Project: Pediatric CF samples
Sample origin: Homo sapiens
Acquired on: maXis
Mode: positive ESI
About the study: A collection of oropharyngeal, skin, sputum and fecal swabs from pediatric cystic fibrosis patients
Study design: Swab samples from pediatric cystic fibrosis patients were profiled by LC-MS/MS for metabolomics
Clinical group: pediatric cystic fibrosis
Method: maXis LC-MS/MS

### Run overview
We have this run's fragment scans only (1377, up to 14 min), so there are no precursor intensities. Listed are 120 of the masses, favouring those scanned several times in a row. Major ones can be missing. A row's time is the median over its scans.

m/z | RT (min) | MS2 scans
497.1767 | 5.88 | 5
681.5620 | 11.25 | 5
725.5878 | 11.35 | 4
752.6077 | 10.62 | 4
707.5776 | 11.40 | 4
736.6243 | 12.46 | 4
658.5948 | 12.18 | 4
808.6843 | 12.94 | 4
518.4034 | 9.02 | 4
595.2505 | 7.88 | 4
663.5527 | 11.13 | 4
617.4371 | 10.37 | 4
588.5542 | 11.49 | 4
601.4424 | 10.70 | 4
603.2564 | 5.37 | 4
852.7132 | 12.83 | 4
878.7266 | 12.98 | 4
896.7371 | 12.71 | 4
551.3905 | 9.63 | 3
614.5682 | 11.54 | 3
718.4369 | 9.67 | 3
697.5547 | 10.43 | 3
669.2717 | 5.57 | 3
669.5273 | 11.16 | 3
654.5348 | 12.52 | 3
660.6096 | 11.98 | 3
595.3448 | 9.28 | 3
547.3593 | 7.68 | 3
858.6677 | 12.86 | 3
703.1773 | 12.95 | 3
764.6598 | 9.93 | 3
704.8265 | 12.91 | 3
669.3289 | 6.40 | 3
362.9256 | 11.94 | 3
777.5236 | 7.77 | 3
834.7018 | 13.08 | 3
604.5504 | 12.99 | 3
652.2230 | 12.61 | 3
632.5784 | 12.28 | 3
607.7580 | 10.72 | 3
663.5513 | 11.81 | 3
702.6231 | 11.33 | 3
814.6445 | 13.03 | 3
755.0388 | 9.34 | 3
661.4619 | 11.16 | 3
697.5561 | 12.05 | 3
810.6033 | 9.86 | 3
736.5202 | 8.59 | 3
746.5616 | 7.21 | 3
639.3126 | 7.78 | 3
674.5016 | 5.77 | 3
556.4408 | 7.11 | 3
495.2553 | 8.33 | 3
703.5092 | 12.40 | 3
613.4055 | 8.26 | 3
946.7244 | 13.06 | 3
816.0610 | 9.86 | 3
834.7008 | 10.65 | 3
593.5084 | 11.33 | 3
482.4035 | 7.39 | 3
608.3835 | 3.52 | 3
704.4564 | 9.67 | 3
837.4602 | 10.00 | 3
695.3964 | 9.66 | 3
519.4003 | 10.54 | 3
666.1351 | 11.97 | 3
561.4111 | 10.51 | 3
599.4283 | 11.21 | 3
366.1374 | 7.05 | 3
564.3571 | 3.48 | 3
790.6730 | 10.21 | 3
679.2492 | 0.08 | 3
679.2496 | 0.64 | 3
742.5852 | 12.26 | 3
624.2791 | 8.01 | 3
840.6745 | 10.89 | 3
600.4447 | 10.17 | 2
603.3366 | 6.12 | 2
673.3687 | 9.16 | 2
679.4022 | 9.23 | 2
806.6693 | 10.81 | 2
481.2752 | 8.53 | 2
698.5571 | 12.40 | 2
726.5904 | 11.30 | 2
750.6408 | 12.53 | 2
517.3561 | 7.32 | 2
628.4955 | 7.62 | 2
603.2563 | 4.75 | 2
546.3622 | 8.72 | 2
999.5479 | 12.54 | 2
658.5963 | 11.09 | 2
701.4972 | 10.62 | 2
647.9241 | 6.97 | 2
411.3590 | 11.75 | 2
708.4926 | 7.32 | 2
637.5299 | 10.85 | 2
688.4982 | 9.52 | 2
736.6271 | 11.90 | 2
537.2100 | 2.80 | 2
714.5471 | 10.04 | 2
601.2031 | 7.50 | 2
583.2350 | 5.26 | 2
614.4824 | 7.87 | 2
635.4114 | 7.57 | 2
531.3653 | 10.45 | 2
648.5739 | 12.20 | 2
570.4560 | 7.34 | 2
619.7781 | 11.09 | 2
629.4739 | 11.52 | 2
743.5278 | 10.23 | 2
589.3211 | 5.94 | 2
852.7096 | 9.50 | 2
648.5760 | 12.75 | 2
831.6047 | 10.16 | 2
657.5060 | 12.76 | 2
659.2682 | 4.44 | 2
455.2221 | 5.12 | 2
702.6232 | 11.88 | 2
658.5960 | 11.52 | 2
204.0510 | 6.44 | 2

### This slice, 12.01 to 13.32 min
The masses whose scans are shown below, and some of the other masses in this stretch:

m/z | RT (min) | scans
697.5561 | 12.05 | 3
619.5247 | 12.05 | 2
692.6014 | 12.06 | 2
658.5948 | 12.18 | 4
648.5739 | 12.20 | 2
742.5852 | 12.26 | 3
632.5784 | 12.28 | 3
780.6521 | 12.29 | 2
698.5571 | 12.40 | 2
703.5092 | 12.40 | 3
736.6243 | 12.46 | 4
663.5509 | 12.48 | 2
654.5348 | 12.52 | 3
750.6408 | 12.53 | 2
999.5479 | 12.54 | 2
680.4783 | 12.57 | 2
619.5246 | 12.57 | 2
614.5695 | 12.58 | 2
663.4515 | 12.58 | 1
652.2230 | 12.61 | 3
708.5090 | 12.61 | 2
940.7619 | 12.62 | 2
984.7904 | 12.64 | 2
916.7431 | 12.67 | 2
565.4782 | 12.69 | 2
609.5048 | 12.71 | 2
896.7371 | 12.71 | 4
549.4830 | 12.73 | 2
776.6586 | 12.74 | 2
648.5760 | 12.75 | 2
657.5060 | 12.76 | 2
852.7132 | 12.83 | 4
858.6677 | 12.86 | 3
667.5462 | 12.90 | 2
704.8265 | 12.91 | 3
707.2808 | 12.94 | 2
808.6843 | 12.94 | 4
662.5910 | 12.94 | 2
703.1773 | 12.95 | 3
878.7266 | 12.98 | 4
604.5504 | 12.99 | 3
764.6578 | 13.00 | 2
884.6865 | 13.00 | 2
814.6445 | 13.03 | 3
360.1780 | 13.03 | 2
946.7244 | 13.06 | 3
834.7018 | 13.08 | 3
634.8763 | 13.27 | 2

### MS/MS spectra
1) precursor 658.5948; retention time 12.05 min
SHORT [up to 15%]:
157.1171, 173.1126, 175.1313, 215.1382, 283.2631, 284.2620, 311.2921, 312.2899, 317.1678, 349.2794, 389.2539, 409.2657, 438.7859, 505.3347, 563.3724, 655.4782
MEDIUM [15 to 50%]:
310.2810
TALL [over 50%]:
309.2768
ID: Best ion formula, uncertain: C39H80NO6+. (p = 0.59).
Chance of each structure for C39H76O6 [M+NH4]+:
  CCCCCCCCC=CCCCCCCCC(=O)OCCOCCOCCOCCOCCCCCCCCCCCCC (in silico) (0.15)
  none of these (0.85)
Assigned peaks:
  311.2921 C20H39O2+
  309.2768 C20H37O2+

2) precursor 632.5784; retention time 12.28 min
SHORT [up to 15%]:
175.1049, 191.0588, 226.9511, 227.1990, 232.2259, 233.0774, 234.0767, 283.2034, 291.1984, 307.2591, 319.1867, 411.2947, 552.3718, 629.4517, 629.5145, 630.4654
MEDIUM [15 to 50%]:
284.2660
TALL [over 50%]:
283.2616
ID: [M+NH4]+ of C37H74O6; a weak lead is CCCCCCCCCCCCCCCC(=O)OCCOCCOCCOCCOCCCCCCCCCCCCC or something close to it. (p = 0.51). Class: Fatty Acyls. This scan alone may not settle the call.
Chance of each structure for C37H74O6 [M+NH4]+:
  CCCCCCCCCCCCCCCC(=O)OCCOCCOCCOCCOCCCCCCCCCCCCC (0.36)
  none of these (0.64)
Assigned peaks:
  283.2616 C18H35O2+
  232.2259 C13H30NO2+
  227.1990 C14H27O2+

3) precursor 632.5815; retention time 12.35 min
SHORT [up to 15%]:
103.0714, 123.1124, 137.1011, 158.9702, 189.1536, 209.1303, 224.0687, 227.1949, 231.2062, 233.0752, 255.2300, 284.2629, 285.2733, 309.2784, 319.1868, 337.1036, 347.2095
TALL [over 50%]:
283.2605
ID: The ion is C37H78NO6+. This scan alone may not settle the call.

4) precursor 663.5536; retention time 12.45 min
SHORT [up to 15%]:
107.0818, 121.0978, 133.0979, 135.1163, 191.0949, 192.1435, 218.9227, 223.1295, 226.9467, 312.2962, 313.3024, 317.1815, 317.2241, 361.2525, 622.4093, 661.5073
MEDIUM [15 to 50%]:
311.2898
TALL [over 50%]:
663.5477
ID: Low-mass fragments fit 135.1163 C10H15+.

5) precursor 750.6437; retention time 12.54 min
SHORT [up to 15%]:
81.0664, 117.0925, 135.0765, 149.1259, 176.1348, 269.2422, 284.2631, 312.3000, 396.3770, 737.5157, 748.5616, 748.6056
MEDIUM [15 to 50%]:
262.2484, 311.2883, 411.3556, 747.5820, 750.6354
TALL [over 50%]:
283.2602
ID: Unknown.

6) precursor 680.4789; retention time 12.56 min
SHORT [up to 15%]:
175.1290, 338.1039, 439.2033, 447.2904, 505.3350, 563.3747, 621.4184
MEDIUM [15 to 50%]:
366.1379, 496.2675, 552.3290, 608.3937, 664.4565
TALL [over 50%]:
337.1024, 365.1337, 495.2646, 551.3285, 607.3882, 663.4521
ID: Best ion formula, uncertain: C42H67NO4P+. (p = 0.84). Class: Organic phosphoric acids and derivatives. This scan alone may not settle the call.
Assigned peaks:
  663.4521 C42H64O4P+ (NH3 lost)
  607.3882 C38H56O4P+ (C4H11N lost)
  551.3285 C34H48O4P+
  495.2646 C30H40O4P+
  439.2033 C26H32O4P+

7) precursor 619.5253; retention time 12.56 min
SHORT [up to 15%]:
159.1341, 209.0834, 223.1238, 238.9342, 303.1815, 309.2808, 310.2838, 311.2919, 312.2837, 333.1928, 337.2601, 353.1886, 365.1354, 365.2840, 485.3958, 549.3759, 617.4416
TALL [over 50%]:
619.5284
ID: Best ion formula, uncertain: C37H72NaO5+. This ion alone may not settle the call.

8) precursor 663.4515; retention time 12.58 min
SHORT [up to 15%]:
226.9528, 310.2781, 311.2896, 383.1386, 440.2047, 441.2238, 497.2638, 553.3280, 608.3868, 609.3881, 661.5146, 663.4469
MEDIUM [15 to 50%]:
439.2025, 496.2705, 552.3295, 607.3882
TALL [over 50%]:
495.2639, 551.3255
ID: [M+H]+, C42H63O4P, CC(C)(C)c1ccc(OP(=O)(Oc2ccc(C(C)(C)C)cc2C(C)(C)C)Oc2ccc(C(C)(C)C)cc2C(C)(C)C)c(C(C)(C)C)c1, Tris(2,4-di-tert-butylphenyl)phosphate [level 2]. (Organic phosphoric acids and derivatives).
Assigned peaks:
  663.4469 C42H64O4P+ (precursor)
  607.3882 C38H56O4P+ (C4H8 lost)
  551.3255 C34H48O4P+
  496.2705 C30H41O4P+•
  495.2639 C30H40O4P+
  439.2025 C26H32O4P+
  383.1386 C22H24O4P+

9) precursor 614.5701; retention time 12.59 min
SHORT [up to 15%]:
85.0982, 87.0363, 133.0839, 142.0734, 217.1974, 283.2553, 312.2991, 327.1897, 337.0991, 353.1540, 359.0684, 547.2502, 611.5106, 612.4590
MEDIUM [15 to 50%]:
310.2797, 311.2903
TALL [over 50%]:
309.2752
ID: Best ion formula, uncertain: C37H76NO5+. This scan alone may not settle the call. Some main peaks are unassigned, so the spectrum may be mixed.

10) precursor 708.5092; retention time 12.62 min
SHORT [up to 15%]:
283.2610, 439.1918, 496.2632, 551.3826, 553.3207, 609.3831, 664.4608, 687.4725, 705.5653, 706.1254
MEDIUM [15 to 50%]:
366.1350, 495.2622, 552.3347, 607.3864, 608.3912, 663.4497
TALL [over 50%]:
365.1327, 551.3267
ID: Neutral losses: C2H7N to 663.4497. Ranked ion formulas (unconfirmed): C44H71NO4P+, score 0.13.

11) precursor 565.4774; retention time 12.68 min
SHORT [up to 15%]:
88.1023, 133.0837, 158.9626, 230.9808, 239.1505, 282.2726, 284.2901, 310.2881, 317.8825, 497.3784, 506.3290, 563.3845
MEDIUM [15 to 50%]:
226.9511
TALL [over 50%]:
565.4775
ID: Best ion formula, uncertain: C33H66NaO5+. This ion alone may not settle the call.

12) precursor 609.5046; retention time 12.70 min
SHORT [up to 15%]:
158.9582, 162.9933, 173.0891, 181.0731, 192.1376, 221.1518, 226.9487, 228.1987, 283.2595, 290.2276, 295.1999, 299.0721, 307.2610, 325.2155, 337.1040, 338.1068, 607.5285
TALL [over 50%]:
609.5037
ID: Best ion formula, uncertain: C37H69O6+. This scan alone may not settle the call.

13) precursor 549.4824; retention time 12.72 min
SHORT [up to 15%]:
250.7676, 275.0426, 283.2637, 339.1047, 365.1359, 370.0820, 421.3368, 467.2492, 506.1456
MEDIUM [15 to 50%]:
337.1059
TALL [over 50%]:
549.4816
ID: Best ion formula, uncertain: C33H66NaO4+. This ion alone may not settle the call.

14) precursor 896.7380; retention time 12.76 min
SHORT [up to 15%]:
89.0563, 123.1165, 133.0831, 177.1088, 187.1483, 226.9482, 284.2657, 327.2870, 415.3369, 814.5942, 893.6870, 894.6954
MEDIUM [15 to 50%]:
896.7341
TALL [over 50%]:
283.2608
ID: Best ion formula, uncertain: C49H102NO12+.

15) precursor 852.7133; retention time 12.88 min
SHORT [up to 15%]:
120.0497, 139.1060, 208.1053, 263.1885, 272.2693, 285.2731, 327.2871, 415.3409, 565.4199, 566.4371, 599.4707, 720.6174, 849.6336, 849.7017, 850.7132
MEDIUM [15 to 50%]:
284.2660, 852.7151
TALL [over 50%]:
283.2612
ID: Best ion formula, uncertain: C47H98NO11+. (p = 0.65).
Chance of each structure for C47H94O11 [M+NH4]+:
  CCCCCCCCCCCCCCCC(=O)OCCOCCOCCOCCOCCOCCOCCOCCOCCOCCCCCCCCCCCCC (0.50)
  none of these (0.50)
Assigned peaks:
  852.7151 C47H98NO11+ (precursor)
  327.2871 C20H39O3+
  283.2612 C18H35O2+

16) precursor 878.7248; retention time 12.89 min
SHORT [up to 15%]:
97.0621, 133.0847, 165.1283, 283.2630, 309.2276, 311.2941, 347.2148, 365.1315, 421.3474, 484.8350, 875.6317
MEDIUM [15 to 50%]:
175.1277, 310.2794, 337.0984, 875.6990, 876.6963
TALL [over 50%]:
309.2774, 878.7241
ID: Best ion formula, uncertain: C56H96NO6+. This scan alone may not settle the call. (p = 0.78).
Assigned peaks:
  878.7241 C56H96NO6+ (precursor)
  421.3474 C30H45O+
  311.2941 C20H39O2+
  309.2774 C20H37O2+
  309.2276 C15H33O6+
  283.2630 C18H35O2+

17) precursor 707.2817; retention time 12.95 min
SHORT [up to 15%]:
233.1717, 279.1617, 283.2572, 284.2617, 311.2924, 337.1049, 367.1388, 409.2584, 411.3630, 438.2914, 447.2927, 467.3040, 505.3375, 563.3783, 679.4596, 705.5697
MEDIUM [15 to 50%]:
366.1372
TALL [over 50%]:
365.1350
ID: Best ion formula, uncertain: C40H44NaO10+. This scan alone may not settle the call. (p = 0.80).
Assigned peaks:
  438.2914 C32H38O+•
  365.1350 C20H22NaO5+

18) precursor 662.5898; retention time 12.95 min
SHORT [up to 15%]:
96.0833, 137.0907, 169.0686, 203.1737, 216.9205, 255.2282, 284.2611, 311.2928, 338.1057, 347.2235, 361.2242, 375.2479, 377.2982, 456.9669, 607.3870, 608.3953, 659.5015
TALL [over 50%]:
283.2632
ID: Ranked ion formulas (unconfirmed): C38H80NO7+, score 0.18.

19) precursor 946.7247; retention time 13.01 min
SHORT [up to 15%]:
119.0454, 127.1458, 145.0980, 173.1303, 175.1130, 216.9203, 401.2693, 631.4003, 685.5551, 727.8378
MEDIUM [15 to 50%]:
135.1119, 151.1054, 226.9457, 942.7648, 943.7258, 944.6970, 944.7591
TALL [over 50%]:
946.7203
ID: Low-mass fragments fit 135.1119 C5H15N2O2+.

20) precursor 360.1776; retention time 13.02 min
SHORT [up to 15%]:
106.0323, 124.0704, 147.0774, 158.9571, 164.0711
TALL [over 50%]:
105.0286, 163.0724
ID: Best ion formula, uncertain: C20H26NO5+. This ion alone may not settle the call. Some main peaks are unassigned, so the spectrum may be mixed.

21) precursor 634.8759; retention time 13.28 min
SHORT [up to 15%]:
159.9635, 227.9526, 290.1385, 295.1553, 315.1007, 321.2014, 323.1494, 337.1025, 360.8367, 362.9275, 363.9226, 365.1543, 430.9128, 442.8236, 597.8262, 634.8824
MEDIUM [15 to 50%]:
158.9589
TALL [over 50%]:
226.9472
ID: Likely salt cluster ion. (p = 0.80)

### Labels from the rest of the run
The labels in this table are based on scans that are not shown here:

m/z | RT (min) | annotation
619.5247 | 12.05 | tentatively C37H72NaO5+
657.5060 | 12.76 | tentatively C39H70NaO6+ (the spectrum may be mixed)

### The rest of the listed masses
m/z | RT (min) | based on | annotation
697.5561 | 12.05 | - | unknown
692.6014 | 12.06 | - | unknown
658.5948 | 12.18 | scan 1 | tentatively C39H80NO6+
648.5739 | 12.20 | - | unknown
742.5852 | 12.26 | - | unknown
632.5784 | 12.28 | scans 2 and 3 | tentatively CCCCCCCCCCCCCCCC(=O)OCCOCCOCCOCCOCCCCCCCCCCCCC or an isomer, C37H74O6 [M+NH4]+, usually a lab contaminant
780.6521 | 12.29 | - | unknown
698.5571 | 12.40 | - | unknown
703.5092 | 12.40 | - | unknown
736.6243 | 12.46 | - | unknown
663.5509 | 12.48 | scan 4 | unknown
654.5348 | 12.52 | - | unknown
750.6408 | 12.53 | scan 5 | unknown
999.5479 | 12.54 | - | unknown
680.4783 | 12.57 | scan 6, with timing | probably [M+NH4]+ of the molecule that gives 663.4515 (putatively Tris(2,4-di-tert-butylphenyl)phosphate), usually a lab contaminant
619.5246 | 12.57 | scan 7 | tentatively C37H72NaO5+
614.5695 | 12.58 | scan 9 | tentatively C37H76NO5+ (the spectrum may be mixed)
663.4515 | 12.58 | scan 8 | putatively Tris(2,4-di-tert-butylphenyl)phosphate, C42H63O4P [M+H]+, usually a lab contaminant
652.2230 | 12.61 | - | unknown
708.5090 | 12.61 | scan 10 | unknown
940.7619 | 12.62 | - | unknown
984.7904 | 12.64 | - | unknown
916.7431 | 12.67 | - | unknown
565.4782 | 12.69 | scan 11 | tentatively C33H66NaO5+
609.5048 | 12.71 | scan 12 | tentatively C37H69O6+
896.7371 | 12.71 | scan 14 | tentatively C49H102NO12+
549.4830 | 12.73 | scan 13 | tentatively C33H66NaO4+
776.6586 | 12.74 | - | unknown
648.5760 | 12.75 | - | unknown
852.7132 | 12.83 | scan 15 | tentatively C47H98NO11+
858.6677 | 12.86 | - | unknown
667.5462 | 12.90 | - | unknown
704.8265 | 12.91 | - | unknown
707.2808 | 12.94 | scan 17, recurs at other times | tentatively C40H44NaO10+ (perhaps background, or a peak's tail)
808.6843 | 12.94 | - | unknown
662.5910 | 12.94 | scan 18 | unknown
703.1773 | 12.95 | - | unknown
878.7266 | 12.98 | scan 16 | tentatively C56H96NO6+
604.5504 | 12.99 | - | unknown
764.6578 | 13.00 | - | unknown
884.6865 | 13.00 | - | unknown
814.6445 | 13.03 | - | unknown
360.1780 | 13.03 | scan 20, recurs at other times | tentatively C20H26NO5+ (the spectrum may be mixed) (perhaps background, or a peak's tail)
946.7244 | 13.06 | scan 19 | unknown
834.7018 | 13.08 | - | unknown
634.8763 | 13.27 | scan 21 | probably a salt cluster ion

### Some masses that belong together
- At 12.58 min, 2 masses probably come from one molecule, putatively Tris(2,4-di-tert-butylphenyl)phosphate (C42H63O4P), usually a lab contaminant: 663.4515 [M+H]+ and 680.4783 [M+NH4]+.